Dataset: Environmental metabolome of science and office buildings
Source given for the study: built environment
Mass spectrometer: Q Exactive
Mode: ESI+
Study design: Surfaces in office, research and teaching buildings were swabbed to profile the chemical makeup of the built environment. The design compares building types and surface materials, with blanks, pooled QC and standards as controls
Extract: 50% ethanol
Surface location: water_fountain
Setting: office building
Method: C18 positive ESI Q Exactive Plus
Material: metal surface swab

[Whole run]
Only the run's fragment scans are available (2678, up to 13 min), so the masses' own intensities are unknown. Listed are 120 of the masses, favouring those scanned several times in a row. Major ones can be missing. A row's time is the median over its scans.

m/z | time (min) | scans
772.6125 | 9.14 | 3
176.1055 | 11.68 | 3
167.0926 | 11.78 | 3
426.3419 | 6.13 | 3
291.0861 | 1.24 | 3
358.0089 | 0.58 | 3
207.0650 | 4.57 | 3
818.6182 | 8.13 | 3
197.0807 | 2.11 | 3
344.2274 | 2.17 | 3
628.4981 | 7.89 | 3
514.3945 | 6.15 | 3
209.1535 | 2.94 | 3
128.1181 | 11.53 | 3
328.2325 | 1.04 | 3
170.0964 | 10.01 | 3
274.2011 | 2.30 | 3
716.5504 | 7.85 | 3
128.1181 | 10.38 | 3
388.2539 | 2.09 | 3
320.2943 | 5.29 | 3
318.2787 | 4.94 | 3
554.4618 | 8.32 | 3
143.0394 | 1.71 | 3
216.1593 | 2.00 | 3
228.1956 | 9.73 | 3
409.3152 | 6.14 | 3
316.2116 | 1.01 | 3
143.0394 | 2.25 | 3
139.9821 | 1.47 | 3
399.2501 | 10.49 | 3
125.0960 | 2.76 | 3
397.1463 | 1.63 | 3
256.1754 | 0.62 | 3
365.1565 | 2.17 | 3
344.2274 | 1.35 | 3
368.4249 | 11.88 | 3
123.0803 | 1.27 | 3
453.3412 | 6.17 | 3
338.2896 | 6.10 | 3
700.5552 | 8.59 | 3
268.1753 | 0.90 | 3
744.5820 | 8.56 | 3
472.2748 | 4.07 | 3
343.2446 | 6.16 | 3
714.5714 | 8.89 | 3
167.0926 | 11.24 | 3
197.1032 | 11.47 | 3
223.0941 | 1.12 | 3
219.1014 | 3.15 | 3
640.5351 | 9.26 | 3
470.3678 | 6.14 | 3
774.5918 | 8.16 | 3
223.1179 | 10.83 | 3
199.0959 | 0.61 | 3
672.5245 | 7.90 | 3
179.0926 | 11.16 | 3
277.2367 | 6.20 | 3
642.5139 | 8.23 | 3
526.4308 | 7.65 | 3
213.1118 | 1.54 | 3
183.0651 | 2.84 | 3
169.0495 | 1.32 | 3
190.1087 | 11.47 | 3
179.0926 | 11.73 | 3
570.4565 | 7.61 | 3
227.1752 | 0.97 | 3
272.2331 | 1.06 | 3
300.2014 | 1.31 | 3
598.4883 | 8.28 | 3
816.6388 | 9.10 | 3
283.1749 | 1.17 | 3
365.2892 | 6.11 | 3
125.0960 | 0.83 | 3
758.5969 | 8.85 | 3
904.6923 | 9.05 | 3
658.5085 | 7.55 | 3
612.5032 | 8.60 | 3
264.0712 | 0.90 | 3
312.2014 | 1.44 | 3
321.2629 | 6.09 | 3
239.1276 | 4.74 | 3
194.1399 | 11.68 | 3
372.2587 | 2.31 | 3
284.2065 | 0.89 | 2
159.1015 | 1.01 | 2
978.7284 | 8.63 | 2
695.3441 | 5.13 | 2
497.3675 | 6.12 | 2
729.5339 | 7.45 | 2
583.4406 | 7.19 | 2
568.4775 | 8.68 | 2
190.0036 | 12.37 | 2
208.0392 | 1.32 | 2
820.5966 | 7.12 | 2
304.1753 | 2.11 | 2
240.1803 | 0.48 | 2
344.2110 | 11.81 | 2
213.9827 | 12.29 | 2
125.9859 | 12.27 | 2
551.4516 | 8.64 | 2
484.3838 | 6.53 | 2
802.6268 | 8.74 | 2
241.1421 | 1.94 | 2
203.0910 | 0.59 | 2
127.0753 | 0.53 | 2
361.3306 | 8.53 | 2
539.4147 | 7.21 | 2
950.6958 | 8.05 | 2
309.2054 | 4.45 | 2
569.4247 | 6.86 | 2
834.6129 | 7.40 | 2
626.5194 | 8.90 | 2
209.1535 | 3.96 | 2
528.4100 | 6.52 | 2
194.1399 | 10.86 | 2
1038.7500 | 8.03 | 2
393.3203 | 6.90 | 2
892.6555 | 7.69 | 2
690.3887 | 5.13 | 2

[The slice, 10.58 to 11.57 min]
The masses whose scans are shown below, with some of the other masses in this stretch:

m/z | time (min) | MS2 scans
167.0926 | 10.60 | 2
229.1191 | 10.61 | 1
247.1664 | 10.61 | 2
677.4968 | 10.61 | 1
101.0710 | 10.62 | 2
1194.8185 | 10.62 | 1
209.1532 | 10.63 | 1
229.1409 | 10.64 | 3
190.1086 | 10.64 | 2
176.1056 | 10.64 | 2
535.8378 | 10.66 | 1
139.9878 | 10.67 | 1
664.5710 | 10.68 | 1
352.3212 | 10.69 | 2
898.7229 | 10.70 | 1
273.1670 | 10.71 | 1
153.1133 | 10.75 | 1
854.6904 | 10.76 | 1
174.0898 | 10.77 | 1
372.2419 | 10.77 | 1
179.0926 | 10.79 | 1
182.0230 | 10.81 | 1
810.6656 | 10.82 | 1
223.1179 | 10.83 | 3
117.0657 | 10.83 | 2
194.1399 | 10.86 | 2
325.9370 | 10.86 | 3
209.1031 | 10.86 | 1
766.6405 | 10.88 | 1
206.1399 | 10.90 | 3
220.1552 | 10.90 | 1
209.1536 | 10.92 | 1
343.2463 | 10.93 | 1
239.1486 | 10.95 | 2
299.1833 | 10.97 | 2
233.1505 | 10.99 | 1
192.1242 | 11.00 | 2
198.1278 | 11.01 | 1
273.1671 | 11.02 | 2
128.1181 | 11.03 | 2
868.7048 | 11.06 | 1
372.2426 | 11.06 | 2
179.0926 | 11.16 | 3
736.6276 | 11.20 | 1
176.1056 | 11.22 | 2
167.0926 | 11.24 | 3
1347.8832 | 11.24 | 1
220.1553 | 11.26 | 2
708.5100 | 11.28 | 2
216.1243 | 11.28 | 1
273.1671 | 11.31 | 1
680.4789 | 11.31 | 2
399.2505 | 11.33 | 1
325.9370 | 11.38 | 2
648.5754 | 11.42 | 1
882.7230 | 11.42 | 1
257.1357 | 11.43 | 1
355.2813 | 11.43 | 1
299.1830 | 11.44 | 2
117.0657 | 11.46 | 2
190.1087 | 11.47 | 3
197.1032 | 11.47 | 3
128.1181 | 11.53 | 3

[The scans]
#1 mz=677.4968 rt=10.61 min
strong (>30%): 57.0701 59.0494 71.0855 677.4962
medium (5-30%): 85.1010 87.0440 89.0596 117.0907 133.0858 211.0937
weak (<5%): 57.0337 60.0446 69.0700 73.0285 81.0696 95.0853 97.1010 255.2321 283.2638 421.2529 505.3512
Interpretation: Ion formula probably C38H70NaO8+.
Assigned peaks:
57.0337 = C3H5O+
57.0701 = C4H9+
59.0494 = C3H7O+
69.0700 = C5H9+
71.0855 = C5H11+
73.0285 = C3H5O2+
81.0696 = C6H9+
85.1010 = C6H13+
87.0440 = C4H7O2+
95.0853 = C7H11+
97.1010 = C7H13+
117.0907 = C6H13O2+
211.0937 = C9H16NaO4+
255.2321 = C16H31O2+
283.2638 = C18H35O2+
677.4962 = C38H70NaO8+ (precursor)

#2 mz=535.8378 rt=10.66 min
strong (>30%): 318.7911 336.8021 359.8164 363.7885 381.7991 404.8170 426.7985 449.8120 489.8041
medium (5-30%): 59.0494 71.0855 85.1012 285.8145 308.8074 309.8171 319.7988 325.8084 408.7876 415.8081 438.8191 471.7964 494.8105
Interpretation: Reads as inorganic or metal-containing ion.

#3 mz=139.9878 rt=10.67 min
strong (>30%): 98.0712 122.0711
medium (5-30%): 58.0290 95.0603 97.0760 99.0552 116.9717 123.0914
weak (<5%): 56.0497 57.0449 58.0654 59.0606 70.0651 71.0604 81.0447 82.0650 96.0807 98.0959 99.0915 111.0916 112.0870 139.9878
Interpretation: No confident formula. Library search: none.

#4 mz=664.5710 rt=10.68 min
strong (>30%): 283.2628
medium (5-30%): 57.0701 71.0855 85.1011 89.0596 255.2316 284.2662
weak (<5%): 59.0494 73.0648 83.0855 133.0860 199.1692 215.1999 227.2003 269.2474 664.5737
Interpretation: Ranked ion formulas (unconfirmed): C37H78NO8+ 0.68. Assuming C37H78NO8+: fragments: 283.2628 C18H35O2+, 255.2316 C16H31O2+, 85.1011 C6H13+, 71.0855 C5H11+, 57.0701 C4H9+. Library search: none.

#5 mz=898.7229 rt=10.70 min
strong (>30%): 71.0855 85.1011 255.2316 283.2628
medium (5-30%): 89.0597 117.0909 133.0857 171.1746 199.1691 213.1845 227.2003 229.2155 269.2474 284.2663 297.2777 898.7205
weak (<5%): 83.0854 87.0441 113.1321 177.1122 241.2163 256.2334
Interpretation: Low-mass fragments fit 171.1746 C11H23O+, 117.0909 C6H13O2+, 89.0597 C4H9O2+, 85.1011 C6H13+, 71.0855 C5H11+. No confident formula. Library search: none.

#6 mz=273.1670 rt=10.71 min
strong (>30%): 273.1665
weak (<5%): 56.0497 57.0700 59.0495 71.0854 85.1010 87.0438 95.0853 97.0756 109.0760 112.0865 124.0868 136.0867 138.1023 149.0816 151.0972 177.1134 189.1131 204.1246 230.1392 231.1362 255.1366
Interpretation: Ion formula probably C12H26NaO5+. This ion alone may not settle the call.

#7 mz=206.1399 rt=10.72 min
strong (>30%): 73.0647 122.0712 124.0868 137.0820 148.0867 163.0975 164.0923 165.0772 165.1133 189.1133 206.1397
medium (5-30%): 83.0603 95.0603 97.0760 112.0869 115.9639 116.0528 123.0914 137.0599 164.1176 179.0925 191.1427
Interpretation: Ion formula probably C10H16N5+.
Assigned peaks:
83.0603 = C4H7N2+ (C6H9N3 lost)
95.0603 = C5H7N2+ (C5H9N3 lost)
97.0760 = C5H9N2+ (C5H7N3 lost)
112.0869 = C5H10N3+ (C5H6N2 lost)
122.0712 = C6H8N3+ (C4H8N2 lost)
123.0914 = C7H11N2+ (C3H5N3 lost)
124.0868 = C6H10N3+ (C4H6N2 lost)
137.0820 = C6H9N4+ (C4H7N lost)
148.0867 = C8H10N3+ (C2H6N2 lost)
163.0975 = C8H11N4+ (C2H5N lost)
164.0923 = C7H10N5+ (C3H6 lost)
164.1176 = C9H14N3+ (CH2N2 lost)
165.1133 = C8H13N4+ (C2H3N lost)
189.1133 = C10H13N4+ (NH3 lost)
206.1397 = C10H16N5+ (precursor)

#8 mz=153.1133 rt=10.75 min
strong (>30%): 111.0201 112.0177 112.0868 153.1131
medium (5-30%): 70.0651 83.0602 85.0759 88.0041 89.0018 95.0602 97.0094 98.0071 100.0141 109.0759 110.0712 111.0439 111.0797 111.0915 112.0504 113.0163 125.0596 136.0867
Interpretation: Ion formula C7H13N4+; adduct and structure open. Much of the strong signal is not assigned to this ion.

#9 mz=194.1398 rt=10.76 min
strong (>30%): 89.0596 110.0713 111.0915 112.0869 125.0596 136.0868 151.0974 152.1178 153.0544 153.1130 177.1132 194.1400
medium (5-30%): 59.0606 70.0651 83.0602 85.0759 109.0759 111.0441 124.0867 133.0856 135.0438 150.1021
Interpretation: Ion formula probably C9H16N5+.
Assigned peaks:
59.0606 = C2H7N2+ (C7H9N3 lost)
70.0651 = C4H8N+ (C5H8N4 lost)
83.0602 = C4H7N2+ (C5H9N3 lost)
85.0759 = C4H9N2+ (C5H7N3 lost)
109.0759 = C6H9N2+ (C3H7N3 lost)
110.0713 = C5H8N3+ (C4H8N2 lost)
111.0915 = C6H11N2+ (C3H5N3 lost)
112.0869 = C5H10N3+ (C4H6N2 lost)
124.0867 = C6H10N3+ (C3H6N2 lost)
136.0868 = C7H10N3+ (C2H6N2 lost)
150.1021 = C8H12N3+ (CH4N2 lost)
151.0974 = C7H11N4+ (C2H5N lost)
152.1178 = C8H14N3+ (CH2N2 lost)
153.1130 = C7H13N4+ (C2H3N lost)
194.1400 = C9H16N5+ (precursor)

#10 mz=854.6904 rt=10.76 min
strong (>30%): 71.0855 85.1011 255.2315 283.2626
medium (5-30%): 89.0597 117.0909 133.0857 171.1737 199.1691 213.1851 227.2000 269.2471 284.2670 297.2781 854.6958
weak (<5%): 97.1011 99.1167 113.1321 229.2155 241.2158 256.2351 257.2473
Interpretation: Low-mass fragments fit 171.1737 C11H23O+, 117.0909 C6H13O2+, 89.0597 C4H9O2+, 85.1011 C6H13+, 71.0855 C5H11+. No confident formula. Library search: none.

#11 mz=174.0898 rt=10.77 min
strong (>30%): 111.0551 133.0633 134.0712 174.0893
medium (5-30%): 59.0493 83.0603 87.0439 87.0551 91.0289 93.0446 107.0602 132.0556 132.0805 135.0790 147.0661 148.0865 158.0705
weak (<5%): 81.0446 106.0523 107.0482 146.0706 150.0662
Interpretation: Low-mass fragments fit 147.0661 C7H7N4+, 134.0712 C7H8N3+, 132.0805 C9H10N+, 132.0556 C7H6N3+, 107.0602 C6H7N2+, 59.0493 C3H7O+. No confident formula. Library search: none.

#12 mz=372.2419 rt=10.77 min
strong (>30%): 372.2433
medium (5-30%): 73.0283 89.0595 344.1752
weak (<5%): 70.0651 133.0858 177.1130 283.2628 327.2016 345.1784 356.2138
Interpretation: Ion formula probably C25H30N3+.

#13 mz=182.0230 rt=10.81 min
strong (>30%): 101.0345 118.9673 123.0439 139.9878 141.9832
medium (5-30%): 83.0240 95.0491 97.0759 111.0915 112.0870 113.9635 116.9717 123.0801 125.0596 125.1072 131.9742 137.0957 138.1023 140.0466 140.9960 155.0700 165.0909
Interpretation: Low-mass fragments fit 101.0345 C3H5N2O2+. No confident formula. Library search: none.

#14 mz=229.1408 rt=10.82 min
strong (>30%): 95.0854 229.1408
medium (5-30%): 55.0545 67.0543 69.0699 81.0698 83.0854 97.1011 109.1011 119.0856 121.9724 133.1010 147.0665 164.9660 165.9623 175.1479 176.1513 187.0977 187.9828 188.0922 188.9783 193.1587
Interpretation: No confident formula. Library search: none.

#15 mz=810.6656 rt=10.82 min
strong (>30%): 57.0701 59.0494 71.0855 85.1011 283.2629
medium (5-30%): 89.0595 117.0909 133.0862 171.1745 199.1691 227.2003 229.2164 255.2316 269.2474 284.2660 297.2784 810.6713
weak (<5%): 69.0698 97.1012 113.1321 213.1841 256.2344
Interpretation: Low-mass fragments fit 171.1745 C11H23O+, 117.0909 C6H13O2+, 89.0595 C4H9O2+, 85.1011 C6H13+, 71.0855 C5H11+, 59.0494 C3H7O+, 57.0701 C4H9+. No confident formula. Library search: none.

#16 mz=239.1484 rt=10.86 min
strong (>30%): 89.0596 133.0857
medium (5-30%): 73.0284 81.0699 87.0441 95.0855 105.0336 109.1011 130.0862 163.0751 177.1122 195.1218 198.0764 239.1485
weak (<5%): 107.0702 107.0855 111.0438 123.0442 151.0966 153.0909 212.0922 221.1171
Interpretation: Ion C10H23O6+, likely [M+H]+ of C10H22O6; structure open.
Ranked candidates for C10H22O6 [M+H]+:
pentaethylene glycol, OCCOCCOCCOCCOCCO, p=43%
other, p=57%
Assigned peaks:
73.0284 = C3H5O2+
81.0699 = C6H9+
87.0441 = C4H7O2+
89.0596 = C4H9O2+ (C6H14O4 lost)
95.0855 = C7H11+
105.0336 = C7H5O+
107.0702 = C4H11O3+ (C6H12O3 lost)
109.1011 = C8H13+
151.0966 = C6H15O4+ (C4H8O2 lost)
177.1122 = C8H17O4+ (C2H6O2 lost)
195.1218 = C8H19O5+ (C2H4O lost)
239.1485 = C10H23O6+ (precursor)

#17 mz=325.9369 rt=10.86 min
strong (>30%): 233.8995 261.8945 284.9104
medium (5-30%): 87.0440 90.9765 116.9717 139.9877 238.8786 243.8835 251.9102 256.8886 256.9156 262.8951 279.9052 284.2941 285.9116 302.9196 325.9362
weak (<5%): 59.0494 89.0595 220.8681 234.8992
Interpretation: Reads as inorganic or metal-containing ion.

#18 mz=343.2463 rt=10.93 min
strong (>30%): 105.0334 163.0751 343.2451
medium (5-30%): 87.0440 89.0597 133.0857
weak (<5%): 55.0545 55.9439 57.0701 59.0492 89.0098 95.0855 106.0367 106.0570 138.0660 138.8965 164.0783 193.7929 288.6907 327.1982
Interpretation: Low-mass fragments fit 89.0597 C4H9O2+, 87.0440 C4H7O2+. No confident formula. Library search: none.

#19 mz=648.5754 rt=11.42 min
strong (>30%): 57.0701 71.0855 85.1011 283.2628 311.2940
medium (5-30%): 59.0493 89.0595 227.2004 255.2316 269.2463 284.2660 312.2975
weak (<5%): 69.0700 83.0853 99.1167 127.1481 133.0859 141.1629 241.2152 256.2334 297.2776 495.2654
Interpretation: Low-mass fragments fit 89.0595 C4H9O2+, 85.1011 C6H13+, 71.0855 C5H11+, 59.0493 C3H7O+, 57.0701 C4H9+. Ranked ion formulas (unconfirmed): C37H78NO7+ 0.28. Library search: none.

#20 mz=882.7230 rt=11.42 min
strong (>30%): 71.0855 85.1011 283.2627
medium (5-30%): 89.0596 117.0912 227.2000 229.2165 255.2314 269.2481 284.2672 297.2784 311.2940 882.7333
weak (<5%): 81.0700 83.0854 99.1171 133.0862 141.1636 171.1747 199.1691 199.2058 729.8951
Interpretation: Low-mass fragments fit 117.0912 C6H13O2+, 89.0596 C4H9O2+, 85.1011 C6H13+, 71.0855 C5H11+. No confident formula. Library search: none.

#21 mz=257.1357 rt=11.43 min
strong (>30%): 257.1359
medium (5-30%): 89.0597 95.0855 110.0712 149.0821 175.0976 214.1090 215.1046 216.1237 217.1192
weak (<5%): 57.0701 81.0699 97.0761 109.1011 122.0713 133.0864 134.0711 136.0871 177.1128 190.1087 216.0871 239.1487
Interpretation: Low-mass fragments fit 149.0821 C7H9N4+, 136.0871 C7H10N3+, 134.0711 C7H8N3+, 122.0713 C6H8N3+, 110.0712 C5H8N3+, 97.0761 C5H9N2+, 95.0855 C7H11+, 89.0597 C4H9O2+, 81.0699 C6H9+, 57.0701 C4H9+. Possible markers: 110.0712 (histidine immonium), 89.0597 (polyethylene glycol unit). No confident formula. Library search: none.

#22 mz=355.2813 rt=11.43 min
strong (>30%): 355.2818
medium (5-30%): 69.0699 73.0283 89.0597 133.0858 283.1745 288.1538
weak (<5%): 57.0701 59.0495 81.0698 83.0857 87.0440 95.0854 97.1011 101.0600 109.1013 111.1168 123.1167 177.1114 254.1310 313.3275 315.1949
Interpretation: Low-mass fragments fit 123.1167 C9H15+, 111.1168 C8H15+, 109.1013 C8H13+, 101.0600 C5H9O2+, 97.1011 C7H13+, 95.0854 C7H11+, 89.0597 C4H9O2+, 87.0440 C4H7O2+, 83.0857 C6H11+, 81.0698 C6H9+, 73.0283 C3H5O2+, 69.0699 C5H9+, 59.0495 C3H7O+, 57.0701 C4H9+. Possible markers: 89.0597 (polyethylene glycol unit). Ranked ion formulas (unconfirmed): C19H40NaO4+ 0.09. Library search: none.

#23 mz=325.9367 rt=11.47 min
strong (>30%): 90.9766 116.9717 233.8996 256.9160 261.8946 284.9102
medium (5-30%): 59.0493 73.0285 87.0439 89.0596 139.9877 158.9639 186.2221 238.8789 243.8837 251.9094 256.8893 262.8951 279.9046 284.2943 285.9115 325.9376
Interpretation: Reads as inorganic or metal-containing ion.

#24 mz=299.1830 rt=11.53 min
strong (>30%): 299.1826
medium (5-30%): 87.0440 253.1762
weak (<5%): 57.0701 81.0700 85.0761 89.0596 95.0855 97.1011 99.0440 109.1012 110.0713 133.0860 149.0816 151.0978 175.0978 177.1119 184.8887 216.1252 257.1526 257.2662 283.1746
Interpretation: Low-mass fragments fit 151.0978 C7H11N4+, 149.0816 C7H9N4+, 110.0713 C5H8N3+, 109.1012 C8H13+, 99.0440 C5H7O2+, 97.1011 C7H13+, 95.0855 C7H11+, 89.0596 C4H9O2+, 87.0440 C4H7O2+, 85.0761 C4H9N2+, 81.0700 C6H9+, 57.0701 C4H9+. Possible markers: 89.0596 (polyethylene glycol unit). Ranked ion formulas (unconfirmed): C12H23N6O3+ 0.15. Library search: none.

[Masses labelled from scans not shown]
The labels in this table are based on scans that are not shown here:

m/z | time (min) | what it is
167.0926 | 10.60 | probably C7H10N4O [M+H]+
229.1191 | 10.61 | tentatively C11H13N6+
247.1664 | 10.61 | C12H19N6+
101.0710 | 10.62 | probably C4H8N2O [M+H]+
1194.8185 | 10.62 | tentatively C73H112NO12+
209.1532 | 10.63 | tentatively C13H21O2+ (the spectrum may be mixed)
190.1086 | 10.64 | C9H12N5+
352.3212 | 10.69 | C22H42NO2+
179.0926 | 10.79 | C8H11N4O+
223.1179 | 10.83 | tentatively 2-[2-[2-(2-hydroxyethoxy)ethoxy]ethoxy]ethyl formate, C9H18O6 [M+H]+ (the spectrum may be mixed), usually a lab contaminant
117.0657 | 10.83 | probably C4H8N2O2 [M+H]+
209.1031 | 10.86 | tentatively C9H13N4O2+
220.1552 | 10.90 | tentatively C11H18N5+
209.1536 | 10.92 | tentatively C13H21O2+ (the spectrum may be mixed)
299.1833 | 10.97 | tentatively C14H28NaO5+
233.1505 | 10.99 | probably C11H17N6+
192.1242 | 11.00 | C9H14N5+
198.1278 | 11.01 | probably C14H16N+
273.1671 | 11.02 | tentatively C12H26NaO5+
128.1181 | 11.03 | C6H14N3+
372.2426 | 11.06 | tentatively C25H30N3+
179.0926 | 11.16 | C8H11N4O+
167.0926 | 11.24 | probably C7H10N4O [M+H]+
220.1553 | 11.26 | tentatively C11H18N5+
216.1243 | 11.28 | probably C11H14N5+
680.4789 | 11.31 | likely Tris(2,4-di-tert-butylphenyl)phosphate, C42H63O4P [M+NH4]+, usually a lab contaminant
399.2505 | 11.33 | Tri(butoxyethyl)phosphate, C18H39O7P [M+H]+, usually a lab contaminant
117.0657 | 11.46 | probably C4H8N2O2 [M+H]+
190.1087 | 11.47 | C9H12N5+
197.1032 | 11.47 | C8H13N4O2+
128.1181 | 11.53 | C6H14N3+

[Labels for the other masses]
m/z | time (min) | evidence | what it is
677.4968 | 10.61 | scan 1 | tentatively C38H70NaO8+
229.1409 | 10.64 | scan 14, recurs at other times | no label (perhaps background, or a peak's tail)
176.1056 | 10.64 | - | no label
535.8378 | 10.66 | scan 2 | probably an inorganic or metal-containing ion
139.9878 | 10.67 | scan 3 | no label
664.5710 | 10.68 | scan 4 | no label
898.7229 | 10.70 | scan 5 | no label
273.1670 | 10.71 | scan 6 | tentatively C12H26NaO5+
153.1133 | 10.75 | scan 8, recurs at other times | probably C7H13N4+ (the spectrum may be mixed) (perhaps background, or a peak's tail)
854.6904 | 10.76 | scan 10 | no label
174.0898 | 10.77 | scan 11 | no label
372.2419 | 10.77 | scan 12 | tentatively C25H30N3+
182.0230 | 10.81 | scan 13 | no label
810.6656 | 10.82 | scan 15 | no label
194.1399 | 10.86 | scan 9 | tentatively C9H16N5+
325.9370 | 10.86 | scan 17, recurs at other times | probably an inorganic or metal-containing ion (perhaps background, or a peak's tail)
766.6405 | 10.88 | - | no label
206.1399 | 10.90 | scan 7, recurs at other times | tentatively C10H16N5+ (perhaps background, or a peak's tail)
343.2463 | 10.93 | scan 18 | no label
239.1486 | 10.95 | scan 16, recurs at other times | probably C10H22O6 [M+H]+ (perhaps background, or a peak's tail)
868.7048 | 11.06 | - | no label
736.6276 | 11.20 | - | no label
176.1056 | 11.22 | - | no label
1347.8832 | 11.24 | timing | probably [2M+Na]+ of the molecule that gives 680.4789 (likely Tris(2,4-di-tert-butylphenyl)phosphate), usually a lab contaminant
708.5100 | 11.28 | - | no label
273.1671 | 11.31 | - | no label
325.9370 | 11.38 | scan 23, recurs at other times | probably an inorganic or metal-containing ion (perhaps background, or a peak's tail)
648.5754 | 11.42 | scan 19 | no label
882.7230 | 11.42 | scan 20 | no label
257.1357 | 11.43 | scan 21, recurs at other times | no label (perhaps background, or a peak's tail)
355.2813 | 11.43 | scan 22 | no label
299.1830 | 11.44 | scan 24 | no label

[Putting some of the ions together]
- At 11.31 min, 2 masses probably come from one molecule, likely Tris(2,4-di-tert-butylphenyl)phosphate (C42H63O4P), usually a lab contaminant: 680.4789 [M+NH4]+ and 1347.8832 [2M+Na]+.